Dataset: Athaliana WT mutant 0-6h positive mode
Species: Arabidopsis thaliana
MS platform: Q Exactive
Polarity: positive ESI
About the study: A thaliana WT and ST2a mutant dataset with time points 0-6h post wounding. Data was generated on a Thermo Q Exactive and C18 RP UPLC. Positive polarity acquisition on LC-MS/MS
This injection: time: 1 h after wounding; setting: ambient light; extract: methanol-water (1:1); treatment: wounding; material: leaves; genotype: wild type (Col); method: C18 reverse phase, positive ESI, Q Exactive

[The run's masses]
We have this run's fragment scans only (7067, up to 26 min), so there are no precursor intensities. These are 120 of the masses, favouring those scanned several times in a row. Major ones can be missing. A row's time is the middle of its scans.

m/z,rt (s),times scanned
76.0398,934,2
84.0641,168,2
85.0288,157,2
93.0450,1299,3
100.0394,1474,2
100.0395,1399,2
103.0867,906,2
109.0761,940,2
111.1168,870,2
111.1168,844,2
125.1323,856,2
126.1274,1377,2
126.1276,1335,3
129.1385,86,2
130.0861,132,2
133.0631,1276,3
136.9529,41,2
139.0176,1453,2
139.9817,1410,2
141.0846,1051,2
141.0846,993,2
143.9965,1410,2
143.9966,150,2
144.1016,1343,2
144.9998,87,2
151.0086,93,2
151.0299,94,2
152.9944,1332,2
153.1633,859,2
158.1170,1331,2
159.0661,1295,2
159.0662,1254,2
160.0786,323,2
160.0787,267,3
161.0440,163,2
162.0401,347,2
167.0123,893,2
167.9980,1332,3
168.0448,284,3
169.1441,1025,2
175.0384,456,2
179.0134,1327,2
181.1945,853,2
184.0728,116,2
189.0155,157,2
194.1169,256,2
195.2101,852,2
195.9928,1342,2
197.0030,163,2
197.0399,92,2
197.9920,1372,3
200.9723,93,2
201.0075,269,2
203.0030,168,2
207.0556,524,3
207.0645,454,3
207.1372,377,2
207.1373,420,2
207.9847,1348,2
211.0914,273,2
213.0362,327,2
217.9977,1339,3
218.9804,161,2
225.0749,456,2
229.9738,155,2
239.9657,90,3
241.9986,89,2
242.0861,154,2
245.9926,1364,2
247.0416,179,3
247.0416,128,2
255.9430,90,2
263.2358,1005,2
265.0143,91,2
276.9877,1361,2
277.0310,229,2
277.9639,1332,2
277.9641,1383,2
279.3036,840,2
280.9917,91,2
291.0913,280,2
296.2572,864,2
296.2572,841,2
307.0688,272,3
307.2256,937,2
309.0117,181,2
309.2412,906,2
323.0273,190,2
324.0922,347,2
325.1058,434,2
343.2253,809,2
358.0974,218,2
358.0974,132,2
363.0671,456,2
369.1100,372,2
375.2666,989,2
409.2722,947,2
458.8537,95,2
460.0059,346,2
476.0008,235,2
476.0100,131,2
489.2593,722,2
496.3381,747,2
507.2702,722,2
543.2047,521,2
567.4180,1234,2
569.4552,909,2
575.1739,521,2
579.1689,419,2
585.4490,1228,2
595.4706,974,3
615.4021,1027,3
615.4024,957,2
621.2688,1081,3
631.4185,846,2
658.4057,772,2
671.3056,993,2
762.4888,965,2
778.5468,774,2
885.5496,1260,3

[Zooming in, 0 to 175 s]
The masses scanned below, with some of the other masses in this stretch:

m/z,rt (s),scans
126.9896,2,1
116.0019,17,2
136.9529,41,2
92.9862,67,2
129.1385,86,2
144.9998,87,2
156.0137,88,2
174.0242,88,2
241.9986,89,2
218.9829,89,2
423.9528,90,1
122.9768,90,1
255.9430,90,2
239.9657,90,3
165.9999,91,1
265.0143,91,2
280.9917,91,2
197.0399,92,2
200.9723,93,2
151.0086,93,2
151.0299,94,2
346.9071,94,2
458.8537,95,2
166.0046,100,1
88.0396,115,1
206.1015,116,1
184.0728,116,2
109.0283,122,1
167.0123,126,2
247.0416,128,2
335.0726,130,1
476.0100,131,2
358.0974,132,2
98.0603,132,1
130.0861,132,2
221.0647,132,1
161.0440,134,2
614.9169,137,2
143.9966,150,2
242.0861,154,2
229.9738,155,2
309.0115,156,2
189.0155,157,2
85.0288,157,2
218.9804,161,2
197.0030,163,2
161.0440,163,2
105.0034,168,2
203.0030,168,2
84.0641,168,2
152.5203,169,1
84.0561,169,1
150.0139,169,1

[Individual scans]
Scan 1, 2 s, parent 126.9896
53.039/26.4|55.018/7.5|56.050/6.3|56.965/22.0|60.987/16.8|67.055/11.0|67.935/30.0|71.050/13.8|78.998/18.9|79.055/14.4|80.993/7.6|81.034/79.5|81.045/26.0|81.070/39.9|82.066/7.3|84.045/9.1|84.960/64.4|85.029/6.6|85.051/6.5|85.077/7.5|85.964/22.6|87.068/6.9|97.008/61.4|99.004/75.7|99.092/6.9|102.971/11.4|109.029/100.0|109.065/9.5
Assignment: Unassigned.

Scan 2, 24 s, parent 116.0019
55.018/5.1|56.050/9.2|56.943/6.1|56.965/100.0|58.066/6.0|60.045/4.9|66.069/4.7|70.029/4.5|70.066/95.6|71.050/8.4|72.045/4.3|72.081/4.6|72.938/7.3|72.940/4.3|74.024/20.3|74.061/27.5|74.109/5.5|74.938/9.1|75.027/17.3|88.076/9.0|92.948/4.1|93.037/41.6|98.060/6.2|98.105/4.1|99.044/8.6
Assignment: By mass alone: 55.018 C3H3O+.

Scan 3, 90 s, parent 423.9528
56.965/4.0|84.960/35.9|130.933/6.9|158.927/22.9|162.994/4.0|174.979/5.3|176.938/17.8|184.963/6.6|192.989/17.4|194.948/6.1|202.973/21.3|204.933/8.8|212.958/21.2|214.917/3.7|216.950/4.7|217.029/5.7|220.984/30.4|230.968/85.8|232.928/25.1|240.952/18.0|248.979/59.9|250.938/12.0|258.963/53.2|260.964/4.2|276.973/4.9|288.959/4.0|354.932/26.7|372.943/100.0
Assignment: Reads as inorganic or metal-containing ion.

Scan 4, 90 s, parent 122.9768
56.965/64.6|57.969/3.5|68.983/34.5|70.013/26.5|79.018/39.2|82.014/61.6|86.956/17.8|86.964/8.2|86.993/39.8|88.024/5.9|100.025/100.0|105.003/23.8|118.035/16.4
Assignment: Losses from the precursor: 2 H2O to 86.956.

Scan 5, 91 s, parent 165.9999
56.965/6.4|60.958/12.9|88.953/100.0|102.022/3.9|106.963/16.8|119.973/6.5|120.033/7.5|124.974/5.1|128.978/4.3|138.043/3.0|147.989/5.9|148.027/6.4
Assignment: Reads as inorganic or metal-containing ion.

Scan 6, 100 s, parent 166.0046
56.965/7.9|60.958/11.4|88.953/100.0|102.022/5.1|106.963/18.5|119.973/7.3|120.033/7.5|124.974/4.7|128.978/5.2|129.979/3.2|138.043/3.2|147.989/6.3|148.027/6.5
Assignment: Reads as inorganic or metal-containing ion.

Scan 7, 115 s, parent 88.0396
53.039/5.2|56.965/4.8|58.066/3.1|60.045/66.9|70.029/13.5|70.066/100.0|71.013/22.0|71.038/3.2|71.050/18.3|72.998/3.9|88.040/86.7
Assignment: Likely formula C3H5NO2 ([M+H]+, ion C3H6NO2+).

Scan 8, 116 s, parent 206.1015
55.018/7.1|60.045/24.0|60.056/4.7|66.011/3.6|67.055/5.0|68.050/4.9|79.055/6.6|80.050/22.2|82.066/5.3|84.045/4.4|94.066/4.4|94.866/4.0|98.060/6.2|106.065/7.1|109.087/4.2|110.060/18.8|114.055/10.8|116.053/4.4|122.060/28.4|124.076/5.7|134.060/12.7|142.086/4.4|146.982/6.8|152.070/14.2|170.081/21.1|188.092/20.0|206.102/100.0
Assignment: Likely formula C8H15NO5 ([M+H]+, ion C8H16NO5+).
Peaks: 206.102 C8H16NO5+ precursor; 188.092 C8H14NO4+ loss of H2O; 170.081 C8H12NO3+ loss of 2 H2O; 152.070 C8H10NO2+ loss of 3 H2O; 142.086 C7H12NO2+ loss of CH2O2 + H2O; 134.060 C8H8NO+; 124.076 C7H10NO+; 122.060 C7H8NO+; 114.055 C5H8NO2+ loss of C3H8O3; 110.060 C6H8NO+; 106.065 C7H8N+; 98.060 C5H8NO+; 94.066 C6H8N+; 84.045 C4H6NO+; 82.066 C5H8N+; 80.050 C5H6N+; 79.055 C6H7+; 68.050 C4H6N+; 67.055 C5H7+; 66.011 C4H2O+•; 60.045 C2H6NO+; 55.018 C3H3O+
Candidates for C8H15NO5 [M+H]+, with the chance of each: 0.13 Casuarine, OCC1C(O)C(O)C2C(O)C(O)CN12; 0.04 uniflorine A, OC1CN2CC(O)C(O)C2C(O)C1O; 0.83 other

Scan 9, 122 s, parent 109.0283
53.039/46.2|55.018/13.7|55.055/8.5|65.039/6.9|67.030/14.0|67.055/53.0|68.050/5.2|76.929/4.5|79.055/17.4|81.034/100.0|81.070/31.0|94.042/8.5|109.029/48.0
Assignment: Ion formula C6H5O2+; adduct and structure open.
Peaks: 109.029 C6H5O2+ precursor; 81.034 C5H5O+ loss of CO; 65.039 C5H5+ loss of CO2; 55.018 C3H3O+ loss of C3H2O; 53.039 C4H5+ loss of C2O2
Candidates, with the chance of each: 0.35 5-Hydroxymethyl-2-furancarboxaldehyde, O=Cc1ccc(CO)o1 as [M+H-H2O]+; 0.04 1,4-benzoquinone, O=C1C=CC(=O)C=C1 as [M+H]+; 0.61 other

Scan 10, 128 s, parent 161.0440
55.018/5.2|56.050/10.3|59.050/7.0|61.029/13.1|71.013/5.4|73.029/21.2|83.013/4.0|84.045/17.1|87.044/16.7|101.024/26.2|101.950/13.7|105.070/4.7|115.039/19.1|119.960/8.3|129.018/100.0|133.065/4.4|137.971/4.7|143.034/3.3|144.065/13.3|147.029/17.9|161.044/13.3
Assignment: Ion formula C6H9O5+; adduct and structure open.
Peaks: 161.044 C6H9O5+ precursor; 147.029 C5H7O5+ loss of CH2; 129.018 C5H5O4+ loss of CH4O; 115.039 C5H7O3+ loss of CH2O2; 101.024 C4H5O3+ loss of C2H4O2; 87.044 C4H7O2+ loss of C2H2O3; 83.013 C4H3O2+ loss of C2H6O3; 73.029 C3H5O2+ loss of C3H4O3; 71.013 C3H3O2+ loss of C3H6O3; 61.029 C2H5O2+; 59.050 C3H7O+; 55.018 C3H3O+

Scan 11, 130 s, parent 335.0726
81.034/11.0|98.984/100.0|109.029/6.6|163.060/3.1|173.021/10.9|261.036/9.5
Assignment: Likely formula C9H19O11P ([M+H]+, ion C9H20O11P+). Likely class: Glycerophospholipids.
Peaks: 173.021 C3H10O6P+; 109.029 C6H5O2+; 98.984 H4O4P+; 81.034 C5H5O+
Candidates for C9H19O11P [M+H]+, with the chance of each: 0.32 Glycerylphosphoinositol, O=P(O)(OCC(O)CO)OC1C(O)C(O)C(O)C(O)C1O; 0.04 O=P(O)(OCC(O)CO)OC1OC(CO)C(O)C(O)C1O; 0.03 O=P(O)(OC(CO)CO)OC1C(O)C(O)C(O)C(O)C1O (in silico); 0.61 other

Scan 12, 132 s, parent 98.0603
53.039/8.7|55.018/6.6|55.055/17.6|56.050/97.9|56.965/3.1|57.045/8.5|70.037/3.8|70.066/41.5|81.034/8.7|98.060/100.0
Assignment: Ion formula probably C5H8NO+.
Peaks: 98.060 C5H8NO+ precursor; 81.034 C5H5O+ loss of NH3; 70.066 C4H8N+ loss of CO; 56.050 C3H6N+ loss of C2H2O; 55.055 C4H7+ loss of HNCO; 55.018 C3H3O+ loss of C2H5N; 53.039 C4H5+ loss of CH3NO

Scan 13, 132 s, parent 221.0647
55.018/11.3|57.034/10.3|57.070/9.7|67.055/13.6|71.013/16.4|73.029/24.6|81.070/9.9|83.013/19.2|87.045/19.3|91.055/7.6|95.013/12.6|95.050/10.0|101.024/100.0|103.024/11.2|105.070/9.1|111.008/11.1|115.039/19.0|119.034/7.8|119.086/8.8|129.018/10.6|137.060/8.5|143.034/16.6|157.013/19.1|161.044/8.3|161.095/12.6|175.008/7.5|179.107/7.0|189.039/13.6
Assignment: Ion formula C8H13O7+; adduct and structure open.
Peaks: 189.039 C7H9O6+ loss of CH4O; 161.044 C6H9O5+ loss of C2H4O2; 157.013 C6H5O5+; 143.034 C6H7O4+ loss of C2H6O3; 129.018 C5H5O4+ loss of C3H8O3; 119.034 C4H7O4+; 115.039 C5H7O3+; 111.008 C5H3O3+; 101.024 C4H5O3+; 95.050 C6H7O+; 95.013 C5H3O2+; 91.055 C7H7+; 87.045 C4H7O2+; 83.013 C4H3O2+; 81.070 C6H9+; 73.029 C3H5O2+; 71.013 C3H3O2+; 67.055 C5H7+; 57.070 C4H9+; 57.034 C3H5O+; 55.018 C3H3O+

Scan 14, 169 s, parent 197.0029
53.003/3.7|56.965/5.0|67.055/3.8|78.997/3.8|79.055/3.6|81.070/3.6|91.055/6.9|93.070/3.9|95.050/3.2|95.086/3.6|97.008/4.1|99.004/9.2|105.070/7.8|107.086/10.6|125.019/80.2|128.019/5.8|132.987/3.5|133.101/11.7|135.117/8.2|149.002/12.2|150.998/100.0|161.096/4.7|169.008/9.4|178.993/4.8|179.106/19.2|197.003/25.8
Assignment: Losses from the precursor: CH2O2 to 150.998. Candidate ion formulas, none certain: C5H10O4PS+, score 0.12.

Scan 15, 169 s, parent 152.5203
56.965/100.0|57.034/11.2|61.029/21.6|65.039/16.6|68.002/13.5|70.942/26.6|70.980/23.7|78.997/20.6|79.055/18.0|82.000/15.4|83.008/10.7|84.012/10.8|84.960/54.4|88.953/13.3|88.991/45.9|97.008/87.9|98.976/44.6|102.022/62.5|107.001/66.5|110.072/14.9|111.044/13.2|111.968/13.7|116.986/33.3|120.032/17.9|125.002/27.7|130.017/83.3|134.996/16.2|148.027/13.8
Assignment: No annotation.

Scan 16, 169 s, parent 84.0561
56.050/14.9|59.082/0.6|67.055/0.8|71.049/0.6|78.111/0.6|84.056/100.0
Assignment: By mass alone: 67.055 C5H7+, 56.050 C3H6N+.

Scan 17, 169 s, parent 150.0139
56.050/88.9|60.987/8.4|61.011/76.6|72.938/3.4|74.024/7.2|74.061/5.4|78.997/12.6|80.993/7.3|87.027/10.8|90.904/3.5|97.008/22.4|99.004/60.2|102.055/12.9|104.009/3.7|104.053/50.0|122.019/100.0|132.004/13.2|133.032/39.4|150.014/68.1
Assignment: Losses from the precursor: H2O to 132.004, CO to 122.019.

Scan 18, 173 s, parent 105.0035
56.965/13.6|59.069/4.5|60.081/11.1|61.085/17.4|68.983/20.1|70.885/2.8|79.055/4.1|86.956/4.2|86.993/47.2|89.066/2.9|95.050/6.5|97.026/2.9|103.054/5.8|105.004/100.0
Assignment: Probably not a sample metabolite as such: magnesium adduct ion, MgCH5O4+. This scan alone may not settle the call.

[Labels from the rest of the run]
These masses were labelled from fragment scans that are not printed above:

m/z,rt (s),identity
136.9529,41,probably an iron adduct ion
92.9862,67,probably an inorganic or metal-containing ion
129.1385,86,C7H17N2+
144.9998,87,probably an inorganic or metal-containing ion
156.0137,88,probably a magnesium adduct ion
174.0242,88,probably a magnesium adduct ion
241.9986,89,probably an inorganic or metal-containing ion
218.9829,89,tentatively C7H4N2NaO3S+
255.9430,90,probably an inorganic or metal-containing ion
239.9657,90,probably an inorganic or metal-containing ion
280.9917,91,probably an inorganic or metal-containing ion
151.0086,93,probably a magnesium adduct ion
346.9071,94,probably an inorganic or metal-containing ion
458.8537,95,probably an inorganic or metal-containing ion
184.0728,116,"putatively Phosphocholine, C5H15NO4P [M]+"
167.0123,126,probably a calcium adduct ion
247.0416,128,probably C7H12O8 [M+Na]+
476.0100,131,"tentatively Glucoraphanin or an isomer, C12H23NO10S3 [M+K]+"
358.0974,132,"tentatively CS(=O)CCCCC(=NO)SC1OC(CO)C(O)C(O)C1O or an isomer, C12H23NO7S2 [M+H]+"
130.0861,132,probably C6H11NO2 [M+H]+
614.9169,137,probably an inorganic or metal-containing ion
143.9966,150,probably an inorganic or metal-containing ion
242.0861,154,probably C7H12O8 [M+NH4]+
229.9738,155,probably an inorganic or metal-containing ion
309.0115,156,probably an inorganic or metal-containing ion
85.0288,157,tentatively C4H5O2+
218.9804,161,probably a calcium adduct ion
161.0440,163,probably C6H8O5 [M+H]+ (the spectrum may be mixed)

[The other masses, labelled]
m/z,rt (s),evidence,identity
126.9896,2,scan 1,unknown
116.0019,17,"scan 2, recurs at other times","unknown (perhaps background, or a peak's tail)"
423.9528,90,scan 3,probably an inorganic or metal-containing ion
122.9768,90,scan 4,unknown
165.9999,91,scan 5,probably an inorganic or metal-containing ion
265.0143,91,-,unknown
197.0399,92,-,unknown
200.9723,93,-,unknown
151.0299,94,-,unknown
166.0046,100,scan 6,probably an inorganic or metal-containing ion
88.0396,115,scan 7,probably C3H5NO2 [M+H]+
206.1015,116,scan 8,probably C8H15NO5 [M+H]+
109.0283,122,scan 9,C6H5O2+
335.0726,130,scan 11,probably C9H19O11P [M+H]+
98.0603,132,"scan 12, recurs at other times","tentatively C5H8NO+ (perhaps background, or a peak's tail)"
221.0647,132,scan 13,C8H13O7+
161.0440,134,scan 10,C6H9O5+
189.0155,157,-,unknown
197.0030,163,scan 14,unknown
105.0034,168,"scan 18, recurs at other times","probably a magnesium adduct ion (perhaps background, or a peak's tail)"
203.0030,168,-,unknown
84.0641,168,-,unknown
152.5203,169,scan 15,unknown
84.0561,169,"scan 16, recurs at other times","unknown (perhaps background, or a peak's tail)"
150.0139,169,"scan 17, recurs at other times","unknown (perhaps background, or a peak's tail)"